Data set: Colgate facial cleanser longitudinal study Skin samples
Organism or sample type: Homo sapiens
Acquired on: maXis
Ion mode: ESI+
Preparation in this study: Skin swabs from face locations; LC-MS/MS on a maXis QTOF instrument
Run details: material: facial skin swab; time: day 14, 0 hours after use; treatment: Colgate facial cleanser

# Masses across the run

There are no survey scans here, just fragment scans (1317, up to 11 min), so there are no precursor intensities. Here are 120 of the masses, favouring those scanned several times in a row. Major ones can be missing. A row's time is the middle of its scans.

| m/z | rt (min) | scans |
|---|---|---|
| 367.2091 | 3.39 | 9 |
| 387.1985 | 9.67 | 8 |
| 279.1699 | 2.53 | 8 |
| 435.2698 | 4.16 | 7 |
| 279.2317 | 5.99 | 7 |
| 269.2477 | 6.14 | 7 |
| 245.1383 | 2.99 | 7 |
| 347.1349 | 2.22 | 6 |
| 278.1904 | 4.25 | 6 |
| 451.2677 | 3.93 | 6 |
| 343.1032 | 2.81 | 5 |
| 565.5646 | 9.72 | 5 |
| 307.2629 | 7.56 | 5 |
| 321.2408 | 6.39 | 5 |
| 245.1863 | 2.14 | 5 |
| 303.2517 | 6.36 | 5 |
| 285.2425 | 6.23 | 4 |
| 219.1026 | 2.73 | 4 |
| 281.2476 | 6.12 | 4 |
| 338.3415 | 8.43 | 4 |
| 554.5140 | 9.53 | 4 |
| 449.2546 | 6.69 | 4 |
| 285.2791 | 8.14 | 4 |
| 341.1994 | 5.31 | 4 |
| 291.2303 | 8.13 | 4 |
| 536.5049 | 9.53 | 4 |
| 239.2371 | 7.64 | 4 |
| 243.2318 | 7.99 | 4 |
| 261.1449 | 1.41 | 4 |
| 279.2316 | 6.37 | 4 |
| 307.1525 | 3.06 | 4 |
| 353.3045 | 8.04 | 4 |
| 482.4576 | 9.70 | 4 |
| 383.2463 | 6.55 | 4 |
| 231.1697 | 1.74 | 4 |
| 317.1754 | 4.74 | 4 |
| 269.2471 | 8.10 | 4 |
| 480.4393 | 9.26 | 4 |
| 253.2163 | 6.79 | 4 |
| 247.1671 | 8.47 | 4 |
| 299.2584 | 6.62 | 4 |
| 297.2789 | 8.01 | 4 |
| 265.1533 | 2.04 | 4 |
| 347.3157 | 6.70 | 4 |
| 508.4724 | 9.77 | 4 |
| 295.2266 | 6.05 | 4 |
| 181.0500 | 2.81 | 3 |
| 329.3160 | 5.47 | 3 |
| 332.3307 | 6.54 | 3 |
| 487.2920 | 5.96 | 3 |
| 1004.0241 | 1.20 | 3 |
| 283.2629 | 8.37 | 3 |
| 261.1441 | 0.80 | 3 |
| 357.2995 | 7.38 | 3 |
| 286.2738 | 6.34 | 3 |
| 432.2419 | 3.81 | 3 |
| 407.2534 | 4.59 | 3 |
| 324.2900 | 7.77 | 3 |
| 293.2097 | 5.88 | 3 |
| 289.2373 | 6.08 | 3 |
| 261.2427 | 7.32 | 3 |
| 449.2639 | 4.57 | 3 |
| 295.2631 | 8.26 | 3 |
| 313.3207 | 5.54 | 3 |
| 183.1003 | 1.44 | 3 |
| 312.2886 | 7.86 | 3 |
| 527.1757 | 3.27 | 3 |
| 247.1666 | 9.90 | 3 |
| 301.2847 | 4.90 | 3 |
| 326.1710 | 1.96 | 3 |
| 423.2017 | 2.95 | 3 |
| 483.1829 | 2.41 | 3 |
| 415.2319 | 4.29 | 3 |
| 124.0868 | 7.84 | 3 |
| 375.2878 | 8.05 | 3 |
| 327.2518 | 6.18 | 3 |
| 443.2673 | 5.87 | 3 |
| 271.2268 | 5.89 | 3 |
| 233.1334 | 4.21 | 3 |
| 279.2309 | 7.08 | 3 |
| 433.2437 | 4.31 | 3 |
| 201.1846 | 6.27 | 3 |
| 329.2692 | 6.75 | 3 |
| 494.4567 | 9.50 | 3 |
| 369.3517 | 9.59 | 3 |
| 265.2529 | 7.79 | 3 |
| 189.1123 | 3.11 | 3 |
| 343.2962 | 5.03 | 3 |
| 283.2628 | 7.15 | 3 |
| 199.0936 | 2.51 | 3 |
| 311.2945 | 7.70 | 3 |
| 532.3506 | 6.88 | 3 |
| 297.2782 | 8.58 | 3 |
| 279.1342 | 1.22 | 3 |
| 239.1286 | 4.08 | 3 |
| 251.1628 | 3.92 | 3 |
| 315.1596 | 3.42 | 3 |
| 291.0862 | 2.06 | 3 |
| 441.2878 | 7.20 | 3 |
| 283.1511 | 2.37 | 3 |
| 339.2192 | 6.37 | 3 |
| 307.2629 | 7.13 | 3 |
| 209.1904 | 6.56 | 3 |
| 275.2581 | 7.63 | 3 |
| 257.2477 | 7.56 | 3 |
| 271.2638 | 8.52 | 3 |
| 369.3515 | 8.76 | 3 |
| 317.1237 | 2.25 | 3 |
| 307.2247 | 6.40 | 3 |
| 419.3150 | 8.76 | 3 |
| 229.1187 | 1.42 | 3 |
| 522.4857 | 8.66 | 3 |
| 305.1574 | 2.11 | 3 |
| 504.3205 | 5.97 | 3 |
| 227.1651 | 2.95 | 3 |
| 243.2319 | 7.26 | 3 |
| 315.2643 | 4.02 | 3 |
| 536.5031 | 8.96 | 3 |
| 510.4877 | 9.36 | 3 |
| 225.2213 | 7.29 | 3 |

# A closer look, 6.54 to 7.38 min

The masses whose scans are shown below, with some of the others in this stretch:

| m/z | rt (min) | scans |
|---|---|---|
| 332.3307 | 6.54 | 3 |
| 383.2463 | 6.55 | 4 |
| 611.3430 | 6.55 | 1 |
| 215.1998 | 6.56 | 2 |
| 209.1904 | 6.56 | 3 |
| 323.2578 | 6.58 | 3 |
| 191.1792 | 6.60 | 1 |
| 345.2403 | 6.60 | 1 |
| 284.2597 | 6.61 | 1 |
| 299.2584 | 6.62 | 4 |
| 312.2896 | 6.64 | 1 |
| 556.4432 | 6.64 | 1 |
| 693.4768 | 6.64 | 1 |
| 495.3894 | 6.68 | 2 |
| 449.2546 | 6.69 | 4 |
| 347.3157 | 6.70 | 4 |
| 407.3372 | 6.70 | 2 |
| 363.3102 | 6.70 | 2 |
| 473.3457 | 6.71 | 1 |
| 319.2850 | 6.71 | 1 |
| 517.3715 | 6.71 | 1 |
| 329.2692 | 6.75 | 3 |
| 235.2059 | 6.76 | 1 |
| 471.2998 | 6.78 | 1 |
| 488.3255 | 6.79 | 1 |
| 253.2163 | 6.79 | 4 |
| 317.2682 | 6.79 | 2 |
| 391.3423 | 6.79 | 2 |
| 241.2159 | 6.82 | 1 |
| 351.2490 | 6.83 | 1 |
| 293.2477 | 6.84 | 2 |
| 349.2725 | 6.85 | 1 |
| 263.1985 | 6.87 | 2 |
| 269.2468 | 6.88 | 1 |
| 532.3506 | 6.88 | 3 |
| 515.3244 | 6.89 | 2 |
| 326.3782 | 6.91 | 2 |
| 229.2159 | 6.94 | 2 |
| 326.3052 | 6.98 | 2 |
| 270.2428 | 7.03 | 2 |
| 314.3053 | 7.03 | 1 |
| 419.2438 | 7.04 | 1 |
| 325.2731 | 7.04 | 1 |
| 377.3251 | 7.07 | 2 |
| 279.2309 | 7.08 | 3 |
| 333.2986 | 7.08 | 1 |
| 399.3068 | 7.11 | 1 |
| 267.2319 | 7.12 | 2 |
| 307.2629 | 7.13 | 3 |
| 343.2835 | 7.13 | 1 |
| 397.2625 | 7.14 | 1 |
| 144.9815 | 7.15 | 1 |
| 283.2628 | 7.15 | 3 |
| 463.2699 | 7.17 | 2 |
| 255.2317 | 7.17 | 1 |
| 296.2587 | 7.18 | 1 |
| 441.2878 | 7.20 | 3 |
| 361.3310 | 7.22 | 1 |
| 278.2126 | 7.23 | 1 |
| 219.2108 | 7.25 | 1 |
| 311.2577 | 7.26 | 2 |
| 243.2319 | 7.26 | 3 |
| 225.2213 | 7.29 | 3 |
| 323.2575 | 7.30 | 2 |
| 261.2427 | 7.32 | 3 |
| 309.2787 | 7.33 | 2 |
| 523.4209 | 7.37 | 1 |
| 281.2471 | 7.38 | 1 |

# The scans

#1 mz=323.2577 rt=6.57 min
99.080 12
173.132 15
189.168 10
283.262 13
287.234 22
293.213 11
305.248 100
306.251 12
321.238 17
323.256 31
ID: Ion formula C20H35O3+; adduct and structure open.
Peak formulas, by exact mass: 323.256 = C20H35O3+ precursor; 305.248 = C20H33O2+ loss of H2O; 173.132 = C13H17+; 99.080 = C6H11O+

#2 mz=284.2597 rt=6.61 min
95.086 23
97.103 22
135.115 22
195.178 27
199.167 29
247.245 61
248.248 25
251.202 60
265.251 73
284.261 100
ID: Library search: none. No formula scored well. Small ions: 95.086 C7H11+.

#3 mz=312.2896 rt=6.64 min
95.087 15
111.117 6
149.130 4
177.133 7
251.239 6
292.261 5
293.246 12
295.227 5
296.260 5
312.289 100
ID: Ion formula probably C19H38NO2+.

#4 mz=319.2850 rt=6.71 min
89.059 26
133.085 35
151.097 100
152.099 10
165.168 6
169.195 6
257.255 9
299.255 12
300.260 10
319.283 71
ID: Likely formula C18H38O4 ([M+H]+, ion C18H39O4+).
Peak formulas, by exact mass: 319.283 = C18H39O4+ precursor; 169.195 = C12H25+ loss of C6H14O4; 151.097 = C6H15O4+ loss of C12H24

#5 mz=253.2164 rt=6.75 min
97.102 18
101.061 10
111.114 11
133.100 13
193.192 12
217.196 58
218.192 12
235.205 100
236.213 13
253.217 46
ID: Ion formula C16H29O2+; adduct and structure open.
Peak formulas, by exact mass: 253.217 = C16H29O2+ precursor; 235.205 = C16H27O+ loss of H2O; 217.196 = C16H25+ loss of 2 H2O; 133.100 = C10H13+

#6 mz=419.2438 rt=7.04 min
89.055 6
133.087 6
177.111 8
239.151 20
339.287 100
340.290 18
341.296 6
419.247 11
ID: Ion formula probably C19H40NaO6S+. This scan alone may not settle the call.
Peak formulas, by exact mass: 419.247 = C19H40NaO6S+ precursor; 339.287 = C19H40NaO3+ loss of SO3; 177.111 = C8H17O4+; 133.087 = C6H13O3+
Chance of each structure for C19H40O6S [M+Na]+: 1,3-bis(6-methylheptoxy)propan-2-yl hydrogen sulfate, CC(C)CCCCCOCC(COCCCCCC(C)C)OS(=O)(=O)O (0.04); 1,3-bis(2-ethylhexoxy)propan-2-yl hydrogen sulfate, CCCCC(CC)COCC(COCC(CC)CCCC)OS(=O)(=O)O (0.03); 2,3-bis(2-ethylhexoxy)propyl hydrogen sulfate, CCCCC(CC)COCC(COS(=O)(=O)O)OCC(CC)CCCC (0.03); not listed (0.90)

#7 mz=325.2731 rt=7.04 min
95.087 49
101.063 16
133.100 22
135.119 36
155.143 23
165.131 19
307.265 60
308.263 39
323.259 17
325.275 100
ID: Ion formula probably C20H37O3+.

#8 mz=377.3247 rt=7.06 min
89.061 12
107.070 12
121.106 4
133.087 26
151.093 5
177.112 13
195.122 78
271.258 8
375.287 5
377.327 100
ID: Likely formula C21H44O5 ([M+H]+, ion C21H45O5+). This scan alone may not settle the call.
Peak formulas, by exact mass: 377.327 = C21H45O5+ precursor; 195.122 = C8H19O5+ loss of C13H26; 107.070 = C4H11O3+
Chance of each structure for C21H44O5 [M+H]+: 2-[2-[2-(2-tridecoxyethoxy)ethoxy]ethoxy]ethanol, CCCCCCCCCCCCCOCCOCCOCCOCCO (0.30); 2-[2-[2-(2-tridecan-6-yloxyethoxy)ethoxy]ethoxy]ethanol, CCCCCCCC(CCCCC)OCCOCCOCCOCCO (0.07); 2-[2-[2-(2-tridecan-7-yloxyethoxy)ethoxy]ethoxy]ethanol, CCCCCCC(CCCCCC)OCCOCCOCCOCCO (0.05); 1-[2-[2-[2-(2-hexoxyethoxy)ethoxy]ethoxy]ethoxy]heptane, CCCCCCCOCCOCCOCCOCCOCCCCCC (0.05); 2-[2-[2-(2-tridecan-5-yloxyethoxy)ethoxy]ethoxy]ethanol, CCCCCCCCC(CCCC)OCCOCCOCCOCCO (0.04); not listed (0.49)

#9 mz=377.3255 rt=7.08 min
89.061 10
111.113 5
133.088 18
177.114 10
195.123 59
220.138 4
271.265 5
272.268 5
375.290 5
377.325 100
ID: Likely formula C21H44O5 ([M+H]+, ion C21H45O5+).
Peak formulas, by exact mass: 377.325 = C21H45O5+ precursor; 195.123 = C8H19O5+ loss of C13H26
Chance of each structure for C21H44O5 [M+H]+: 2-[2-[2-(2-tridecoxyethoxy)ethoxy]ethoxy]ethanol, CCCCCCCCCCCCCOCCOCCOCCOCCO (0.38); 2-[2-[2-(2-tridecan-5-yloxyethoxy)ethoxy]ethoxy]ethanol, CCCCCCCCC(CCCC)OCCOCCOCCOCCO (0.04); 2-[2-[2-(2-tridecan-6-yloxyethoxy)ethoxy]ethoxy]ethanol, CCCCCCCC(CCCCC)OCCOCCOCCOCCO (0.04); 1-[2-[2-[2-(2-pentoxyethoxy)ethoxy]ethoxy]ethoxy]octane, CCCCCCCCOCCOCCOCCOCCOCCCCC (0.04); 2-[2-[2-(2-tridecan-7-yloxyethoxy)ethoxy]ethoxy]ethanol, CCCCCCC(CCCCCC)OCCOCCOCCOCCO (0.04); not listed (0.46)

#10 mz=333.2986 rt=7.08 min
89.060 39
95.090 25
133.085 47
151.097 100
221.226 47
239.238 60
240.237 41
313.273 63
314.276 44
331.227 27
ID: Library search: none. Formula candidates: C19H41O4+ 0.70. If right, neutral C19H40O4, [M+H]+. Under C19H41O4+: fragment formulas: 239.238 C16H31O+, 221.226 C16H29+, 151.097 C6H15O4+.

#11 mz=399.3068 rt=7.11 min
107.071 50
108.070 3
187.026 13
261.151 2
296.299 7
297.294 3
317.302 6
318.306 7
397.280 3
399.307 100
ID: Appears at about the same time as scan 8, and the two masses fit one molecule, C21H44O5, as [M+H]+ there and [M+Na]+ here. So this ion is probably C21H44NaO5+.
Peak formulas, by exact mass: 399.307 = C21H44NaO5+ precursor; 317.302 = C19H41O3+ loss of C2H3NaO2; 107.071 = C4H11O3+

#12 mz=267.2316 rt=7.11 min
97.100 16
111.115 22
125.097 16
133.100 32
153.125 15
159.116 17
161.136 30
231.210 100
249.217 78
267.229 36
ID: Tentatively the lipid FA 17:2 (C17H30O2, [M+H]+).

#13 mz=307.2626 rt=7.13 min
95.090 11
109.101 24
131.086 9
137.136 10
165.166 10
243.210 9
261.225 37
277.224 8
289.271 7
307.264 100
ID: Ion formula C20H35O2+; adduct and structure open.

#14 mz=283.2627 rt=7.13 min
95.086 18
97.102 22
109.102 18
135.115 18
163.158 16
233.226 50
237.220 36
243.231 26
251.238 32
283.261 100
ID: Ion formula C18H35O2+; adduct and structure open.
Peak formulas, by exact mass: 283.261 = C18H35O2+ precursor; 251.238 = C17H31O+ loss of CH4O; 243.231 = C15H31O2+ loss of C3H4; 237.220 = C16H29O+ loss of C2H6O; 233.226 = C17H29+; 135.115 = C10H15+; 109.102 = C8H13+ loss of C10H22O2; 97.102 = C7H13+ loss of C11H22O2; 95.086 = C7H11+ loss of C11H24O2

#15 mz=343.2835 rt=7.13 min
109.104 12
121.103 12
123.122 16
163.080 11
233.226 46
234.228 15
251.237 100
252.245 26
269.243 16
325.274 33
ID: Probably MG 17:1, C20H38O4, as [M+H]+. This scan alone may not settle the call.
Peak formulas, by exact mass: 325.274 = C20H37O3+ loss of H2O; 251.237 = C17H31O+ loss of C3H8O3; 233.226 = C17H29+

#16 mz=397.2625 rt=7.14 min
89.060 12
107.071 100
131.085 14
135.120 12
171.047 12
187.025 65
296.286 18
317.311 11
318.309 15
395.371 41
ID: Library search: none. No formula scored well. Small ions: 131.085 C10H11+, 89.060 C4H9O2+.

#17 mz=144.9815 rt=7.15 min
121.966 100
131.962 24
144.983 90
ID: Reads as inorganic or metal-containing ion.

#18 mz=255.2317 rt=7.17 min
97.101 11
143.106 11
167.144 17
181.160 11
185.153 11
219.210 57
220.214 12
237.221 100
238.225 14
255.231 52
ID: Ion formula C16H31O2+; adduct and structure open.
Peak formulas, by exact mass: 255.231 = C16H31O2+ precursor; 237.221 = C16H29O+ loss of H2O; 219.210 = C16H27+ loss of 2 H2O; 185.153 = C11H21O2+ loss of C5H10; 181.160 = C12H21O+ loss of C4H10O; 167.144 = C11H19O+ loss of C5H12O; 143.106 = C8H15O2+ loss of C8H16; 97.101 = C7H13+ loss of C9H18O2

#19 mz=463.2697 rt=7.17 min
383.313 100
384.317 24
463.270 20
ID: Likely 2-[2-(2-pentadecoxyethoxy)ethoxy]ethyl hydrogen sulfate, CCCCCCCCCCCCCCCOCCOCCOCCOS(=O)(=O)O or a close isomer (C21H44O7S, [M+Na]+).
Peak formulas, by exact mass: 463.270 = C21H44NaO7S+ precursor; 383.313 = C21H44NaO4+ loss of SO3

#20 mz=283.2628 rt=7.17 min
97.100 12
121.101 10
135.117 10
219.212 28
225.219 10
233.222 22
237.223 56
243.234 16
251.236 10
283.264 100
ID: Likely formula C18H34O2 ([M+H]+, ion C18H35O2+).
Peak formulas, by exact mass: 283.264 = C18H35O2+ precursor; 251.236 = C17H31O+ loss of CH4O; 237.223 = C16H29O+ loss of C2H6O; 219.212 = C16H27+; 135.117 = C10H15+; 121.101 = C9H13+

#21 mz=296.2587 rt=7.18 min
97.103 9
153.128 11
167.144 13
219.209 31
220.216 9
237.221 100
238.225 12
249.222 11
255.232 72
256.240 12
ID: Ion formula probably C18H34NO2+. This scan alone may not settle the call.
Peak formulas, by exact mass: 255.232 = C16H31O2+ loss of C2H3N; 249.222 = C17H29O+ loss of CH5NO; 237.221 = C16H29O+ loss of C2H5NO; 219.209 = C16H27+ loss of C2H7NO2; 153.128 = C10H17O+ loss of C8H17NO

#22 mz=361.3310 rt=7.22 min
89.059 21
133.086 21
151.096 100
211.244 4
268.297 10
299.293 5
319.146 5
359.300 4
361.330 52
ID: [M+H]+ of C21H44O4; a weak lead is 2-[2-(2-pentadecoxyethoxy)ethoxy]ethanol, CCCCCCCCCCCCCCCOCCOCCOCCO or something close to it.
Peak formulas, by exact mass: 361.330 = C21H45O4+ precursor; 299.293 = C19H39O2+ loss of C2H6O2; 151.096 = C6H15O4+

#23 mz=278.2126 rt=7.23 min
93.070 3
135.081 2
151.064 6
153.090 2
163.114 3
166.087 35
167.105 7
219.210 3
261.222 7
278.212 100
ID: Ion formula C17H28NO2+; adduct and structure open. This scan alone may not settle the call.

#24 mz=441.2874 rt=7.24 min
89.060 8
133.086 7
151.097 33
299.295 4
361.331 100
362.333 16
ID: Comes out with scan 19, and together they fit one molecule, C21H44O7S, as [M+Na]+ there and [M+H]+ here. [M+H]+ of C21H44O7S; a weak lead is 2-[2-(2-pentadecoxyethoxy)ethoxy]ethyl hydrogen sulfate, CCCCCCCCCCCCCCCOCCOCCOCCOS(=O)(=O)O or something close to it.
Peak formulas, by exact mass: 361.331 = C21H45O4+ loss of SO3; 299.295 = C19H39O2+ loss of C2H6O5S; 151.097 = C6H15O4+; 133.086 = C6H13O3+; 89.060 = C4H9O2+

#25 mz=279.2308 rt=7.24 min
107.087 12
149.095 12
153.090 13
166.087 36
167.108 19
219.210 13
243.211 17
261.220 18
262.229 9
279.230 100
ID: Ion formula C18H31O2+; adduct and structure open. This scan alone may not settle the call.
Peak formulas, by exact mass: 279.230 = C18H31O2+ precursor; 261.220 = C18H29O+ loss of H2O; 243.211 = C18H27+ loss of 2 H2O; 219.210 = C16H27+ loss of C2H4O2; 153.090 = C9H13O2+ loss of C9H18; 149.095 = C10H13O+ loss of C8H18O; 107.087 = C8H11+ loss of C10H20O2

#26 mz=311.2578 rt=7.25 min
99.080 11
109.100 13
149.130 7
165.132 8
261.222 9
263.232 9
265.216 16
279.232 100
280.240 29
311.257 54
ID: Ion formula C19H35O3+; adduct and structure open. Likely class: Fatty Acyls.
Peak formulas, by exact mass: 311.257 = C19H35O3+ precursor; 279.232 = C18H31O2+ loss of CH4O; 265.216 = C17H29O2+ loss of C2H6O; 261.222 = C18H29O+; 109.100 = C8H13+; 99.080 = C6H11O+

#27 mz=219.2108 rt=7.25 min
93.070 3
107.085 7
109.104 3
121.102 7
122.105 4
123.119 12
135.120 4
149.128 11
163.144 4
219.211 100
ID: Ion formula C16H27+; adduct and structure open. This scan alone may not settle the call.

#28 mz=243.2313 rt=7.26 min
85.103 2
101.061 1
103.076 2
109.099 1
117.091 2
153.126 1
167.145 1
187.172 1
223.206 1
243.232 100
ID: Likely formula C15H30O2 ([M+H]+, ion C15H31O2+).

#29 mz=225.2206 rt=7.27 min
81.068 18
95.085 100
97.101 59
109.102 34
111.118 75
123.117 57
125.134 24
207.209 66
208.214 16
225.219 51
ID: Ion formula C15H29O+; adduct and structure open.
Peak formulas, by exact mass: 225.219 = C15H29O+ precursor; 207.209 = C15H27+ loss of H2O; 123.117 = C9H15+ loss of C6H14O; 111.118 = C8H15+ loss of C7H14O; 109.102 = C8H13+ loss of C7H16O; 97.101 = C7H13+ loss of C8H16O; 95.085 = C7H11+ loss of C8H18O

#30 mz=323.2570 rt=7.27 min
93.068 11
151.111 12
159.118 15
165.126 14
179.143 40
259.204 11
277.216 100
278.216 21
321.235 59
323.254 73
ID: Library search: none. No formula scored well. Mass differences fit C2H6O to 277.216.

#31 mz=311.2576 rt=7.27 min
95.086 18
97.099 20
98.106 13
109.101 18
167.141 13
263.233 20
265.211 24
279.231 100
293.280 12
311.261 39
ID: Ion formula C19H35O3+; adduct and structure open. Likely class: Fatty Acyls.
Peak formulas, by exact mass: 311.261 = C19H35O3+ precursor; 279.231 = C18H31O2+ loss of CH4O; 109.101 = C8H13+; 95.086 = C7H11+
Chance of each structure for C19H34O3 [M+H]+: 3-oxo-2-pentylcyclopentane-1-octanoic acid methyl ester, CCCCCC1C(=O)CCC1CCCCCCCC(=O)OC (0.07); not listed (0.93)

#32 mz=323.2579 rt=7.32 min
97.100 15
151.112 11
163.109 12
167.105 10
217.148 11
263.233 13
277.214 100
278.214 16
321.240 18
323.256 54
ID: Ion formula C20H35O3+; adduct and structure open.
Peak formulas, by exact mass: 323.256 = C20H35O3+ precursor; 277.214 = C18H29O2+ loss of C2H6O; 167.105 = C10H15O2+ loss of C10H20O; 151.112 = C10H15O+ loss of C10H20O2; 97.100 = C7H13+

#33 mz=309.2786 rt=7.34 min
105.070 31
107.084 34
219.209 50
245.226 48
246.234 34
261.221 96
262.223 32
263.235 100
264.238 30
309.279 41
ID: Likely formula C20H36O2 ([M+H]+, ion C20H37O2+).
Peak formulas, by exact mass: 309.279 = C20H37O2+ precursor; 263.235 = C18H31O+ loss of C2H6O; 261.221 = C18H29O+; 245.226 = C18H29+; 219.209 = C16H27+ loss of C4H10O2; 105.070 = C8H9+

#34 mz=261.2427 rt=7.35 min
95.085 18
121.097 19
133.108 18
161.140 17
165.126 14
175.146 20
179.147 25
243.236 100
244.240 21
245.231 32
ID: Ion formula probably C15H33O3+. This scan alone may not settle the call. Much of the strong signal is not assigned to this ion.

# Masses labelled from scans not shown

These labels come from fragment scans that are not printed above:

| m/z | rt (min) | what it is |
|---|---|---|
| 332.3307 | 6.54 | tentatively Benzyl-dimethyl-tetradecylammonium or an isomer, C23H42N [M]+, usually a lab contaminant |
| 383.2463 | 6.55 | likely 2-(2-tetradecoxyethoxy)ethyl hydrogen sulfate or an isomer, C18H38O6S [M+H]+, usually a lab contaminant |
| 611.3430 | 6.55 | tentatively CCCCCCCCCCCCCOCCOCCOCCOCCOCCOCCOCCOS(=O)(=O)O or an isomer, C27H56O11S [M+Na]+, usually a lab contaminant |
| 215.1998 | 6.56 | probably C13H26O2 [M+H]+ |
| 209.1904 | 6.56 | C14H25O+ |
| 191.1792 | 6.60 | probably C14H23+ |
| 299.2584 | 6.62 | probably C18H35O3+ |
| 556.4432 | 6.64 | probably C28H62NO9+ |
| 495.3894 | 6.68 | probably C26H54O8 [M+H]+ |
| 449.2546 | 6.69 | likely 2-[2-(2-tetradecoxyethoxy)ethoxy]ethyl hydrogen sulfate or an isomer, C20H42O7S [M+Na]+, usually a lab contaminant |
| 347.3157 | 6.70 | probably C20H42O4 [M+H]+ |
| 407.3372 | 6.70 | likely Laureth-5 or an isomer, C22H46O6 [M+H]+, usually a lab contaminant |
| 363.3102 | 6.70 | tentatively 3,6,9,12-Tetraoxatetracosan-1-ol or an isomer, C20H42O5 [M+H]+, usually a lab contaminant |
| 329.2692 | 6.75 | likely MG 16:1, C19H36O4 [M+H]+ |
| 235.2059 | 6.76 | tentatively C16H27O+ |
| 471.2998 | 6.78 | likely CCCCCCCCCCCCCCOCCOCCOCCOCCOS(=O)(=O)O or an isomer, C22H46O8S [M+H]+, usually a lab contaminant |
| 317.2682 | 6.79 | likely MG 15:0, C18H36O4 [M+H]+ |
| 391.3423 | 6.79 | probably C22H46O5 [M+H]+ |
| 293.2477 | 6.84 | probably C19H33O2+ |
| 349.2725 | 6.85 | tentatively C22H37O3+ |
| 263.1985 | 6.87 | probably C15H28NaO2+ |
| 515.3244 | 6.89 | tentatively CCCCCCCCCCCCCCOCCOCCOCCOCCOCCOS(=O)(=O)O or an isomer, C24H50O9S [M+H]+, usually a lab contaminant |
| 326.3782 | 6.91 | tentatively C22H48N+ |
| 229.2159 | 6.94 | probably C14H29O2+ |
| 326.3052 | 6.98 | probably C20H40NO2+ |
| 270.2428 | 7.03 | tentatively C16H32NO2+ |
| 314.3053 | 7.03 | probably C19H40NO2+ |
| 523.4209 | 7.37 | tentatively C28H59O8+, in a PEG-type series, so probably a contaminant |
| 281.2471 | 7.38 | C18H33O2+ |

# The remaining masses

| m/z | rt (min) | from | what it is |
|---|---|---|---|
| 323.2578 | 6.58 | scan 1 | C20H35O3+ |
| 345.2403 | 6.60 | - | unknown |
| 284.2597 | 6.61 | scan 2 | unknown |
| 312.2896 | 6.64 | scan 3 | tentatively C19H38NO2+ |
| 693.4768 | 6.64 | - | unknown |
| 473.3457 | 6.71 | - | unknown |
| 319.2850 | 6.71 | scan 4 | probably C18H38O4 [M+H]+ |
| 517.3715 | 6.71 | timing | probably [M+Na]+ of the molecule that gives 495.3894 (C26H54O8) |
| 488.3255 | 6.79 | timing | probably [M+NH4]+ of the molecule that gives 471.2998 (likely CCCCCCCCCCCCCCOCCOCCOCCOCCOS(=O)(=O)O or an isomer), usually a lab contaminant |
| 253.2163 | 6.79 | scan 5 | C16H29O2+ |
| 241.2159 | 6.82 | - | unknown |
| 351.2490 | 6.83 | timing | probably [M+Na]+ of the molecule that gives 329.2692 (likely MG 16:1) |
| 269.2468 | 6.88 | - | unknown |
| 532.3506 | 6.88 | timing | probably [M+NH4]+ of the molecule that gives 515.3244 (tentatively CCCCCCCCCCCCCCOCCOCCOCCOCCOCCOS(=O)(=O)O or an isomer), usually a lab contaminant |
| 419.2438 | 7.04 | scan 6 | tentatively C19H40NaO6S+ |
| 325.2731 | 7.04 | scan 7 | tentatively C20H37O3+ |
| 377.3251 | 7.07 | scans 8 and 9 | probably C21H44O5 [M+H]+ |
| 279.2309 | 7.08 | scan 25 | probably C18H31O2+ |
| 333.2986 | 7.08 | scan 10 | unknown |
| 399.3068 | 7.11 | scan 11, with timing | probably [M+Na]+ of the molecule that gives 377.3251 (C21H44O5) |
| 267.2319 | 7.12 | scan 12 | tentatively FA 17:2, C17H30O2 [M+H]+ |
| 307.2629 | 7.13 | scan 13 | probably C20H35O2+ |
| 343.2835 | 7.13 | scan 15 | likely MG 17:1, C20H38O4 [M+H]+ |
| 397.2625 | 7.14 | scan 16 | unknown |
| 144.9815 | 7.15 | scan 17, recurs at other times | probably an inorganic or metal-containing ion (perhaps background, or a peak's tail) |
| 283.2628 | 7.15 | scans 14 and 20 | probably C18H34O2 [M+H]+ |
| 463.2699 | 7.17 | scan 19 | likely 2-[2-(2-pentadecoxyethoxy)ethoxy]ethyl hydrogen sulfate or an isomer, C21H44O7S [M+Na]+, usually a lab contaminant |
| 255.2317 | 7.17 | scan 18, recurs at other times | C16H31O2+ (perhaps background, or a peak's tail) |
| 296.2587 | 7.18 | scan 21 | tentatively C18H34NO2+ |
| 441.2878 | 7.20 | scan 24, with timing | probably [M+H]+ of the molecule that gives 463.2699 (C21H44O7S), usually a lab contaminant |
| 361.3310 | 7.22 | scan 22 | tentatively 2-[2-(2-pentadecoxyethoxy)ethoxy]ethanol or an isomer, C21H44O4 [M+H]+, usually a lab contaminant |
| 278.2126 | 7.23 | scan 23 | probably C17H28NO2+ |
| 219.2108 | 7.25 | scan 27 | probably C16H27+ |
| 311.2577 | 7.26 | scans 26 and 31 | C19H35O3+ |
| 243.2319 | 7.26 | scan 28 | probably C15H30O2 [M+H]+ |
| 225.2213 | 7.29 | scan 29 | C15H29O+ |
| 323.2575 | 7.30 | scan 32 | C20H35O3+ |
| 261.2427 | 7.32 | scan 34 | tentatively C15H33O3+ (the spectrum may be mixed) |
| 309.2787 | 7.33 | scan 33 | probably C20H36O2 [M+H]+ |

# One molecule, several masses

- At 6.68 min, 2 masses probably come from one molecule, C26H54O8: 495.3894 [M+H]+ and 517.3715 [M+Na]+.
- At 6.75 min, 2 masses probably come from one molecule, likely MG 16:1 (C19H36O4): 329.2692 [M+H]+ and 351.2490 [M+Na]+.
- At 6.78 min, 2 masses probably come from one molecule, likely CCCCCCCCCCCCCCOCCOCCOCCOCCOS(=O)(=O)O or an isomer (C22H46O8S), usually a lab contaminant: 471.2998 [M+H]+ and 488.3255 [M+NH4]+.
- At 6.89 min, 2 masses probably come from one molecule, tentatively CCCCCCCCCCCCCCOCCOCCOCCOCCOCCOS(=O)(=O)O or an isomer (C24H50O9S), usually a lab contaminant: 515.3244 [M+H]+ and 532.3506 [M+NH4]+.
- At 7.07 min, 2 masses probably come from one molecule, C21H44O5: 377.3251 [M+H]+ and 399.3068 [M+Na]+.
- At 7.17 min, 2 masses probably come from one molecule, likely 2-[2-(2-pentadecoxyethoxy)ethoxy]ethyl hydrogen sulfate or an isomer (C21H44O7S), usually a lab contaminant: 463.2699 [M+Na]+ and 441.2878 [M+H]+.